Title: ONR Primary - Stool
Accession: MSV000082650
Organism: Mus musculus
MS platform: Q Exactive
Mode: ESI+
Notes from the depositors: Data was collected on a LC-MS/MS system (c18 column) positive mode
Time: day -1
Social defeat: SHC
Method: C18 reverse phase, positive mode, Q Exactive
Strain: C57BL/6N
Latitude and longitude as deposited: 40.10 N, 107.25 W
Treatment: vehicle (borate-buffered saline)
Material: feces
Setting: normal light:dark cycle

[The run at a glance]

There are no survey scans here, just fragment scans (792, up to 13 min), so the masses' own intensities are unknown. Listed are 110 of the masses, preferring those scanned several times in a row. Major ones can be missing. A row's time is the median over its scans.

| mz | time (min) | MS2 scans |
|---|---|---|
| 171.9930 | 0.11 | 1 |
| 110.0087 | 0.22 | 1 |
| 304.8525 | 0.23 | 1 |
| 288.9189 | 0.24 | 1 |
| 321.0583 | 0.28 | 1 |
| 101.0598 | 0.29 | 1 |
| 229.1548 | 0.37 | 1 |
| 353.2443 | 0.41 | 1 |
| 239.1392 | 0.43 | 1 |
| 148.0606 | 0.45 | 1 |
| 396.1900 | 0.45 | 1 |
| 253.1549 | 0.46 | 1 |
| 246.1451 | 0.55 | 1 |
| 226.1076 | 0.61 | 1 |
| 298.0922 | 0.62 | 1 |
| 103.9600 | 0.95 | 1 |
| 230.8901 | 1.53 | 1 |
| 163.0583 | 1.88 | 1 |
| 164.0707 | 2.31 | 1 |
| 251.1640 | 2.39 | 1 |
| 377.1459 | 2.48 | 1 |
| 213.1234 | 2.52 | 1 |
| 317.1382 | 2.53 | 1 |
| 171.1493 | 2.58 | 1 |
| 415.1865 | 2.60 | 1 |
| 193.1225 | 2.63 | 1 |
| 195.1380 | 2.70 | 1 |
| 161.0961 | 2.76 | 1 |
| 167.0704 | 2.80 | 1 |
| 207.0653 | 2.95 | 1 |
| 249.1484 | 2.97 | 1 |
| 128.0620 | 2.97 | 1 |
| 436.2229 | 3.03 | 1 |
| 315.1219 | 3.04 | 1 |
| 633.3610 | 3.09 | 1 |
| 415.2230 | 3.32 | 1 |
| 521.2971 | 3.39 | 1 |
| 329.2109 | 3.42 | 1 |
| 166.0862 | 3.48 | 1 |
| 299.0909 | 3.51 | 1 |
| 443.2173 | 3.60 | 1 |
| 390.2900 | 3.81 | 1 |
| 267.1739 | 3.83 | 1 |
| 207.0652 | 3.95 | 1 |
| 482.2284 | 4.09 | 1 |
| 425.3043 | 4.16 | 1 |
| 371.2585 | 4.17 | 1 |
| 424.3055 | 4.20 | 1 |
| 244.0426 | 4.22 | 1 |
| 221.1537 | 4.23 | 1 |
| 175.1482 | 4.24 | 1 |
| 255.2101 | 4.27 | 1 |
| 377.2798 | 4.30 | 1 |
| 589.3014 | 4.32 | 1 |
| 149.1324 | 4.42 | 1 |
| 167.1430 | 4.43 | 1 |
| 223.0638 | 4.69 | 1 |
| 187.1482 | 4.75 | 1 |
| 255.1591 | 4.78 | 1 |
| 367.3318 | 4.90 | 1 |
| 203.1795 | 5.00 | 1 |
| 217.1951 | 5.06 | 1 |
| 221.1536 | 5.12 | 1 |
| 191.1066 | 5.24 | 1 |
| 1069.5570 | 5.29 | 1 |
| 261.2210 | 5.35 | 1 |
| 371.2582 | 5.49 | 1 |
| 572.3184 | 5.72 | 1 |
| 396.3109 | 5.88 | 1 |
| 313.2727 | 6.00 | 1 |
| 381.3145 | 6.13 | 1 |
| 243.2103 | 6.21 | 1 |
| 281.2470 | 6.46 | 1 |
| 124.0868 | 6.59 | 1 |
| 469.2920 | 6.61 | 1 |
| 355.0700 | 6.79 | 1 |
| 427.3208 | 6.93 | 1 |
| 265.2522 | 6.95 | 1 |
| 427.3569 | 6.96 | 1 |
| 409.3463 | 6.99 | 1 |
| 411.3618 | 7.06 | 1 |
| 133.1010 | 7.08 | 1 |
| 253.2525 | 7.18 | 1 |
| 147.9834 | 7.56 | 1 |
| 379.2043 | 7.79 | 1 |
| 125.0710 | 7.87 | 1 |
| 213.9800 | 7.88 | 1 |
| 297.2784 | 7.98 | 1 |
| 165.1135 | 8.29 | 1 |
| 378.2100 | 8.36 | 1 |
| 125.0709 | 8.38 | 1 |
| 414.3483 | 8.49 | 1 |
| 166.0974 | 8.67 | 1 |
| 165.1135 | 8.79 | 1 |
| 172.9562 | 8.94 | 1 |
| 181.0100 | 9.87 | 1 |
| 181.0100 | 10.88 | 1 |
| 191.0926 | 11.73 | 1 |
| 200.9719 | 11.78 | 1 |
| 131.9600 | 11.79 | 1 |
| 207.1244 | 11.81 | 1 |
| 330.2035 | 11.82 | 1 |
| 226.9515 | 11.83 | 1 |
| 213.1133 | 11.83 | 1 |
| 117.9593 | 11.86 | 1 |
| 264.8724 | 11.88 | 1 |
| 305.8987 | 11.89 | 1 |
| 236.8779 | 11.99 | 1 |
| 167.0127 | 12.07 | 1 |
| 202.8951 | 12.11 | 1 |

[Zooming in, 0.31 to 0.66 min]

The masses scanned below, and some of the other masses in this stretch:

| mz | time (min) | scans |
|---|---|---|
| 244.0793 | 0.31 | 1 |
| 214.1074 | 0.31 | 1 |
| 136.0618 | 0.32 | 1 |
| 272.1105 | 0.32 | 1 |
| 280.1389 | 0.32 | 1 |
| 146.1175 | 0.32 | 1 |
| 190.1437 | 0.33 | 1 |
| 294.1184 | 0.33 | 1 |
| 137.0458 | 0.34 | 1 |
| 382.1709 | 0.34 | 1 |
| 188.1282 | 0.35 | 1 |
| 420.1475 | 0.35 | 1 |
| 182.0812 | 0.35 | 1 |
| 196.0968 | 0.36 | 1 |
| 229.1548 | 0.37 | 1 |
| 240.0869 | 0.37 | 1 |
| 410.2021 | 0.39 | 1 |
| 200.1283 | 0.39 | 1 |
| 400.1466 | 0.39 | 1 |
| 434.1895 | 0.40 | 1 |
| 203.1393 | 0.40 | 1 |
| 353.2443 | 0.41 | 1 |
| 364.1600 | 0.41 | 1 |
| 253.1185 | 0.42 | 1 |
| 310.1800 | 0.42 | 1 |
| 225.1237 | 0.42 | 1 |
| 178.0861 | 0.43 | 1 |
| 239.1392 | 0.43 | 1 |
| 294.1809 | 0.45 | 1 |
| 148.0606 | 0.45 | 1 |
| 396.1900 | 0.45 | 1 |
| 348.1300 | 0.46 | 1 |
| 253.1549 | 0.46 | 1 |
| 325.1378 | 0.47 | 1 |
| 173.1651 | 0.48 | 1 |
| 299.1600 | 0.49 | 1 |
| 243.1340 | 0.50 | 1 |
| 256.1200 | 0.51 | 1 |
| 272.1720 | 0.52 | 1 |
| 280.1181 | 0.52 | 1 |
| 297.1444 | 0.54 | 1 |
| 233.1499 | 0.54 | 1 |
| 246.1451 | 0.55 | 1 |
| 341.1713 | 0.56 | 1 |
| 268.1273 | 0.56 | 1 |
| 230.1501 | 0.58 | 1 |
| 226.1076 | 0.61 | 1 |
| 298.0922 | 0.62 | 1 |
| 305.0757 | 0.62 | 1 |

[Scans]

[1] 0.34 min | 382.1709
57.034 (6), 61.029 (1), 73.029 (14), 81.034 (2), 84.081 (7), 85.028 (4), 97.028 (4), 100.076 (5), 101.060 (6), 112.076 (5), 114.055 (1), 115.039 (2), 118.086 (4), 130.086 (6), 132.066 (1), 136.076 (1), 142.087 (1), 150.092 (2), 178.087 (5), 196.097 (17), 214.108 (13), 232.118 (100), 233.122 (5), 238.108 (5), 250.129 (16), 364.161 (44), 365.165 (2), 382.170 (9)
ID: Ion C15H28NO10+, likely [M+H]+ of C15H27NO10; structure open. Class: Carboxylic acids and derivatives.

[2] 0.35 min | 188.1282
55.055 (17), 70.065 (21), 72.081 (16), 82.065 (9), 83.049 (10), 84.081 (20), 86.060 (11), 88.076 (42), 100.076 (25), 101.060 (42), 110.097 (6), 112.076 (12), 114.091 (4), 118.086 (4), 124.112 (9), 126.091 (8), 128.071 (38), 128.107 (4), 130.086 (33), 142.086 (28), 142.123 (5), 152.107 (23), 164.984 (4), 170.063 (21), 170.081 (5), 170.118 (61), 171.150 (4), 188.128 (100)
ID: Ion C9H18NO3+, likely [M+H]+ of C9H17NO3; structure open.

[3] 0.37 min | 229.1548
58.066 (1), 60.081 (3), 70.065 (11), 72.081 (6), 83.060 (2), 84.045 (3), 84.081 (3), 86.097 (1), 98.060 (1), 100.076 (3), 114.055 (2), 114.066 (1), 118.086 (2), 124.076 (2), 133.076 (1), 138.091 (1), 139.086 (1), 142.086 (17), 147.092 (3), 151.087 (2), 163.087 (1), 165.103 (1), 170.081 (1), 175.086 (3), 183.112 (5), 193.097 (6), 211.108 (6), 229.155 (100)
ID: Precursor loses C2H6O to 183.112. Ion formula probably C11H21N2O3+.

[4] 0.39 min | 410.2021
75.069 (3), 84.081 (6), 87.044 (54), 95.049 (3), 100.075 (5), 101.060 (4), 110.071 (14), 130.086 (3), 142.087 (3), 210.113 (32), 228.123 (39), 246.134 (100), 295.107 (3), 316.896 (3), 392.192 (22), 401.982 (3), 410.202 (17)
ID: Composition C17H32NO10+; not identified further. Class: Organooxygen compounds.

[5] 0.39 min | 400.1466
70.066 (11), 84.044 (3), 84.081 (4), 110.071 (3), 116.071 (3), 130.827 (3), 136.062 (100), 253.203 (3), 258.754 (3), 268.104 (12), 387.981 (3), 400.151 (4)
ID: Ion C15H22N5O8+, likely [M+H]+ of C15H21N5O8; structure open. Class: Purine nucleosides.
Structure candidates for C15H21N5O8 [M+H]+, most likely first: Nc1ncnc2c1ncn2C1OC(COC2OC(CO)C(O)C2O)C(O)C1O, p=0.17; Nc1ncnc2c1ncn2C1OC(CO)C(O)C1OC1OC(CO)C(O)C1O, p=0.12; OCC1OC(Nc2ncnc3c2ncn3C2OC(CO)C(O)C2O)C(O)C1O, p=0.12; Nc1ncnc2c1ncn2C1OC(CO)C(OC2OC(CO)C(O)C2O)C1O, p=0.05; N=c1c2ncn(C3OC(CO)C(O)C3O)c2ncn1C1OC(CO)C(O)C1O, p=0.03; none of these, p=0.51

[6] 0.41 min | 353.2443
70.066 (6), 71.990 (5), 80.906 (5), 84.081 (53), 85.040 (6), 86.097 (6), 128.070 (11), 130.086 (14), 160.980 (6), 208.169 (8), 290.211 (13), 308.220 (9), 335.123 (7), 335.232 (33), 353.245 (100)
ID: Composition C19H33N2O4+; not identified further. Class: Carboxylic acids and derivatives.
Structure candidates for C19H32N2O4 [M+H]+, most likely first: CC(C)CC(=NCCCCC(N)C(=O)O)C1=C(O)CC(C)(C)CC1=O, p=0.35; none of these, p=0.65

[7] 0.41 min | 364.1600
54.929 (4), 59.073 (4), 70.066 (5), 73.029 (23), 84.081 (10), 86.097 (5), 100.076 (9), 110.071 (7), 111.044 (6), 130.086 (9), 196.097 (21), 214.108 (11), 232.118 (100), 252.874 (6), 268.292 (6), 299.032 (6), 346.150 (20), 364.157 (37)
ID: Comes out with scan 1, and the two masses fit one molecule, C15H27NO10, as [M+H]+ there and [M+H-H2O]+ here. So this ion is probably C15H26NO9+.

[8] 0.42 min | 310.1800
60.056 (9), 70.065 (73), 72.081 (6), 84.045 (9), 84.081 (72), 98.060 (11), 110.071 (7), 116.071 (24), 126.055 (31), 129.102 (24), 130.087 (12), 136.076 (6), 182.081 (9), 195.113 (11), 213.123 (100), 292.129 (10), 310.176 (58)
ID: Small ions: 130.087 C6H12NO2+, 129.102 C6H13N2O+, 116.071 C5H10NO2+, 84.081 C5H10N+, 70.065 C4H8N+.

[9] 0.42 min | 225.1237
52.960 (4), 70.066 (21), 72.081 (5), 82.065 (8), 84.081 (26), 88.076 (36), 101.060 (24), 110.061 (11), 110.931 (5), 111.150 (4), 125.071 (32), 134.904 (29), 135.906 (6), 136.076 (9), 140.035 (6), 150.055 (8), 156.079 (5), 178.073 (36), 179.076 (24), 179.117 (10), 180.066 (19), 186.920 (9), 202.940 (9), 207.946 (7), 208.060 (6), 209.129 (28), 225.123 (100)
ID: Precursor loses C2H7N to 180.066, CH2O2 to 179.117. Ion C11H17N2O3+, likely [M+H]+ of C11H16N2O3; structure open.

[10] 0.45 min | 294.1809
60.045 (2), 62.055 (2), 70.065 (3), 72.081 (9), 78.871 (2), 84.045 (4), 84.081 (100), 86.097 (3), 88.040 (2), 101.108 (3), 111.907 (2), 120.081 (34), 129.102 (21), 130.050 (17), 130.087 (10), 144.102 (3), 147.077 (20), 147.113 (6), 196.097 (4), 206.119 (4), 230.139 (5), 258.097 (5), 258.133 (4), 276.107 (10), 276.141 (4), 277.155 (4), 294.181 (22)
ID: Ion C15H24N3O3+, likely [M+H]+ of C15H23N3O3; structure open. Class: Carboxylic acids and derivatives.
Structure candidates for C15H23N3O3 [M+H]+, most likely first: Lysylphenylalanine, NCCCCC(N)C(=O)NC(Cc1ccccc1)C(=O)O, p=0.47; phenylalanyllysine, NCCCCC(NC(=O)C(N)Cc1ccccc1)C(=O)O, p=0.11; none of these, p=0.42

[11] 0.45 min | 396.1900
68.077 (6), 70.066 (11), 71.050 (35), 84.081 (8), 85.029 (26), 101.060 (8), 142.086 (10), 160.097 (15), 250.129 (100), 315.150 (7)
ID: Small ions: 160.097 C7H14NO3+, 85.029 C4H5O2+, 84.081 C5H10N+, 71.050 C4H7O+, 70.066 C4H8N+.

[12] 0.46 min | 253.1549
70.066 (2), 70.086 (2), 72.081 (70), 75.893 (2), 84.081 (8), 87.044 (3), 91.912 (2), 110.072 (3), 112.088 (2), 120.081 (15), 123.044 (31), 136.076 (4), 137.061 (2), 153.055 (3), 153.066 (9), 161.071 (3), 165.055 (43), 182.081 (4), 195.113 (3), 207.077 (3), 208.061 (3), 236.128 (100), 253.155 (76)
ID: Precursor loses NH3 to 236.128. [M+H]+ of C13H20N2O3, probably N-(4-aminobutyl)-3-(3,4-dihydroxyphenyl)propanimidic acid, NCCCCNC(=O)CCc1ccc(O)c(O)c1. Class: Phenols.
Structure candidates for C13H20N2O3 [M+H]+, most likely first: N-(4-aminobutyl)-3-(3,4-dihydroxyphenyl)propanimidic acid, NCCCCNC(=O)CCc1ccc(O)c(O)c1, p=0.73; none of these, p=0.27

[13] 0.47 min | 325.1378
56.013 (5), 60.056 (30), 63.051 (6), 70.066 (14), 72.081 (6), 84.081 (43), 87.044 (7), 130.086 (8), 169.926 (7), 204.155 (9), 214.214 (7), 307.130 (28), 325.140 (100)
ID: Ion formula probably C15H21N2O6+. This scan alone may not settle the call.

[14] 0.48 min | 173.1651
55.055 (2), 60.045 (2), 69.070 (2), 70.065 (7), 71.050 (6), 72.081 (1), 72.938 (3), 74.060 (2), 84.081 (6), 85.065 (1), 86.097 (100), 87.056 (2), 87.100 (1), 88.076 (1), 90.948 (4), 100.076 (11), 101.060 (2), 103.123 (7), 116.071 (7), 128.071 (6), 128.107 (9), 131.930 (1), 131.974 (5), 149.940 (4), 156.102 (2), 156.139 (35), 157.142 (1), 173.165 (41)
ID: Ion C9H21N2O+, likely [M+H]+ of C9H20N2O; structure open. Class: Carboximidic acids and derivatives.
Structure candidates for C9H20N2O [M+H]+, most likely first: N-(5-aminopentyl)butanamide, CCCC(=O)NCCCCCN (in silico), p=0.11; N-(5-aminopentyl)-2-methylpropanamide, CC(C)C(=O)NCCCCCN, p=0.05; none of these, p=0.84

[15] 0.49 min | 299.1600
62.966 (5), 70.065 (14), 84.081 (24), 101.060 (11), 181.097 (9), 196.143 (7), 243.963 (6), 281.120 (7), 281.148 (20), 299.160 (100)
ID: Ion formula probably C14H23N2O5+.

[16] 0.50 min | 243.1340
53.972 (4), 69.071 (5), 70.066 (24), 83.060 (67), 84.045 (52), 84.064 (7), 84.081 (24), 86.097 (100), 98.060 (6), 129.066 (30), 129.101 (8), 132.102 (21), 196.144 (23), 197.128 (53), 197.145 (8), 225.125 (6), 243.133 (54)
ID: Composition C11H19N2O4+; not identified further. Class: Carboxylic acids and derivatives.

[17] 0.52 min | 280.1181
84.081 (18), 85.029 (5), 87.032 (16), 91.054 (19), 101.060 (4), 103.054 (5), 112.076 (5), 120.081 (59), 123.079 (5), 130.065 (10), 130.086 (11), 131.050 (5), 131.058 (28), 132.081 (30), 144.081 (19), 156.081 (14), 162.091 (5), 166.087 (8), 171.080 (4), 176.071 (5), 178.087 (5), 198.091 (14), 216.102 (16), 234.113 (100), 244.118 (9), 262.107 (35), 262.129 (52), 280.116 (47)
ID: Composition C14H18NO5+; not identified further. Class: Carboxylic acids and derivatives.
Structure candidates for C14H19NO6 [M+H-H2O]+, most likely first: O=C(O)C(Cc1ccccc1)NCC(=O)C(O)C(O)CO, p=0.27; O=C(O)C(Cc1ccccc1)NCC1(O)OCC(O)C1O, p=0.11; none of these, p=0.62

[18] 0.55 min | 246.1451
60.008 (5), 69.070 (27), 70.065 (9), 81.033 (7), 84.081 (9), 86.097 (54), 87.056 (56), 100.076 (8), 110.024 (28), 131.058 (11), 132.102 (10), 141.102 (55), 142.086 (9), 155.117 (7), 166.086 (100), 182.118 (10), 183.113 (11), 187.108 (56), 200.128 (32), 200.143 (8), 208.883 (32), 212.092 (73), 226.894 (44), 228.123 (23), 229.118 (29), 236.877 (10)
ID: Ion C10H20N3O4+, likely [M+H]+ of C10H19N3O4; structure open. Class: Carboxylic acids and derivatives.
Structure candidates for C10H19N3O4 [M+H]+, most likely first: Asparaginyl-Isoleucine, CCC(C)C(NC(=O)C(N)CC(N)=O)C(=O)O, p=0.11; Asn-Leu, CC(C)CC(NC(=O)C(N)CC(N)=O)C(=O)O, p=0.05; none of these, p=0.84

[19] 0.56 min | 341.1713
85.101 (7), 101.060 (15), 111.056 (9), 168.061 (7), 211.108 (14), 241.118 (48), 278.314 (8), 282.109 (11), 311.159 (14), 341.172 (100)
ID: Ion formula probably C16H25N2O6+.

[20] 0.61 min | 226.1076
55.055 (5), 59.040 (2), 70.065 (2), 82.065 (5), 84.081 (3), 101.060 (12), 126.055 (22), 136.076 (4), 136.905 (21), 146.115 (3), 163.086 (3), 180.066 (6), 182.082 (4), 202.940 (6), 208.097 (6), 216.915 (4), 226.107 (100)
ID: Precursor loses H2O to 208.097, C2H6O to 180.066. Ion formula probably C11H16NO4+.
Structure candidates for C11H15NO4 [M+H]+, most likely first: 5-(3-hydroxy-2-methyl-4-oxo-1-pyridinyl)pentanoic acid, Cc1c(O)c(=O)ccn1CCCCC(=O)O, p=0.08; ethyl 3-(3-hydroxy-2-methyl-4-oxo-1-pyridinyl)propanoate, CCOC(=O)CCn1ccc(=O)c(O)c1C, p=0.04; Cc1c(O)c(=O)ccn1C1CCC(CO)O1, p=0.03; none of these, p=0.85

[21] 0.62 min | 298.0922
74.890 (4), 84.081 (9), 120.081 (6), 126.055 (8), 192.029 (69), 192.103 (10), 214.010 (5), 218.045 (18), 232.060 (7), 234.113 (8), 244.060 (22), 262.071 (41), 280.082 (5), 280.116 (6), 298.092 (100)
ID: Ion C13H16NO7+, likely [M+H]+ of C13H15NO7; structure open.

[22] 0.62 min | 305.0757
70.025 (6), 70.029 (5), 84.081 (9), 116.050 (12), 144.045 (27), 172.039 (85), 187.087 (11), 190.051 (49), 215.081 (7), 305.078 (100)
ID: Ion C14H13N2O6+, likely [M+H]+ of C14H12N2O6; structure open. Class: Carboxylic acids and derivatives.
Structure candidates for C14H12N2O6 [M+H]+, most likely first: 2-(2-oxo-1,2-dihydroquinoline-4-carboxamido)succinic acid, O=C(O)CC(NC(=O)c1cc(O)nc2ccccc12)C(=O)O, p=0.24; none of these, p=0.76

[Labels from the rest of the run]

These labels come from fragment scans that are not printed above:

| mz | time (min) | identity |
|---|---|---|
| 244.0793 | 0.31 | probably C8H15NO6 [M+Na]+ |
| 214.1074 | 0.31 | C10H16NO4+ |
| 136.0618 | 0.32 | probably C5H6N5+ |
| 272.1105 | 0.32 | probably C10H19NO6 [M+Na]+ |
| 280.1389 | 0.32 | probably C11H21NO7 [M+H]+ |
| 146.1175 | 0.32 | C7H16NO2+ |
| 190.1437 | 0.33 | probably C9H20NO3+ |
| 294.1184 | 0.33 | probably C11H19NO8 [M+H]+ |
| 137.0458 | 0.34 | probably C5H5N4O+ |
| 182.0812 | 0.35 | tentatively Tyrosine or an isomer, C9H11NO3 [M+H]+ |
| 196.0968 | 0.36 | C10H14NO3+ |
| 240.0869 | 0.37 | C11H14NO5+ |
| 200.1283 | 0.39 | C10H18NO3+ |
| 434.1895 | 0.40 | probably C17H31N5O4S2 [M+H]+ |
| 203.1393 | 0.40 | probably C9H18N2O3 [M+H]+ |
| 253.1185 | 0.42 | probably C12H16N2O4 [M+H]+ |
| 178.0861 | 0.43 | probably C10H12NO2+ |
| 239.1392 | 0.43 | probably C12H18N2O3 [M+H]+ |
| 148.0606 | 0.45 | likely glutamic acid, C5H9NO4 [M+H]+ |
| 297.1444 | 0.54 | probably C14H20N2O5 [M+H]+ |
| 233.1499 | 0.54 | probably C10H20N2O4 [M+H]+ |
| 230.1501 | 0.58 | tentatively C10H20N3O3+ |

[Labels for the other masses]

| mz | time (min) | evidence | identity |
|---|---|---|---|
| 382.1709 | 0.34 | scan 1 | probably C15H27NO10 [M+H]+ |
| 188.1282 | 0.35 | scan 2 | probably C9H17NO3 [M+H]+ |
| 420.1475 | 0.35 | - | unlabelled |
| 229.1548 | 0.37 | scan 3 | tentatively C11H21N2O3+ |
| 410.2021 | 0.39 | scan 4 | C17H32NO10+ |
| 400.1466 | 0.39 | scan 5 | probably C15H21N5O8 [M+H]+ |
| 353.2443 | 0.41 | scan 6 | C19H33N2O4+ |
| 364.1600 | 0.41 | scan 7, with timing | probably [M+H-H2O]+ of the molecule that gives 382.1709 (C15H27NO10) |
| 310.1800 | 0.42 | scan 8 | unlabelled |
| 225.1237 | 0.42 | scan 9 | probably C11H16N2O3 [M+H]+ |
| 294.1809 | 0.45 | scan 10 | probably C15H23N3O3 [M+H]+ |
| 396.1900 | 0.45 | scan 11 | unlabelled |
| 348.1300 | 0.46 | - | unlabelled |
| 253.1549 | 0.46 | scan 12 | likely N-(4-aminobutyl)-3-(3,4-dihydroxyphenyl)propanimidic acid, C13H20N2O3 [M+H]+ |
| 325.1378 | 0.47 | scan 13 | tentatively C15H21N2O6+ |
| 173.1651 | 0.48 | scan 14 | probably C9H20N2O [M+H]+ |
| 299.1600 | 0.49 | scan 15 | tentatively C14H23N2O5+ |
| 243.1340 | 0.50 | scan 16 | C11H19N2O4+ |
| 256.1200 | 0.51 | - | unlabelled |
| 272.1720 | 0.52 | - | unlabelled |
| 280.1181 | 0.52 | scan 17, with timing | probably [M+H-NH3]+ of the molecule that gives 297.1444 (C14H20N2O5) |
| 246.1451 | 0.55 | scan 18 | probably C10H19N3O4 [M+H]+ |
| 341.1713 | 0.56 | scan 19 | tentatively C16H25N2O6+ |
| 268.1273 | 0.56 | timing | probably [M+Na]+ of the molecule that gives 246.1451 (C10H19N3O4) |
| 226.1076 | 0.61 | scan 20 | tentatively C11H16NO4+ |
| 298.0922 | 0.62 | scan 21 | probably C13H15NO7 [M+H]+ |
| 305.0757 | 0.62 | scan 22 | probably C14H12N2O6 [M+H]+ |

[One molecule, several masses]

- At 0.34 min, 2 masses probably come from one molecule, C15H27NO10: 382.1709 [M+H]+ and 364.1600 [M+H-H2O]+.
- At 0.54 min, 2 masses probably come from one molecule, C14H20N2O5: 297.1444 [M+H]+ and 280.1181 [M+H-NH3]+.
- At 0.55 min, 2 masses probably come from one molecule, C10H19N3O4: 246.1451 [M+H]+ and 268.1273 [M+Na]+.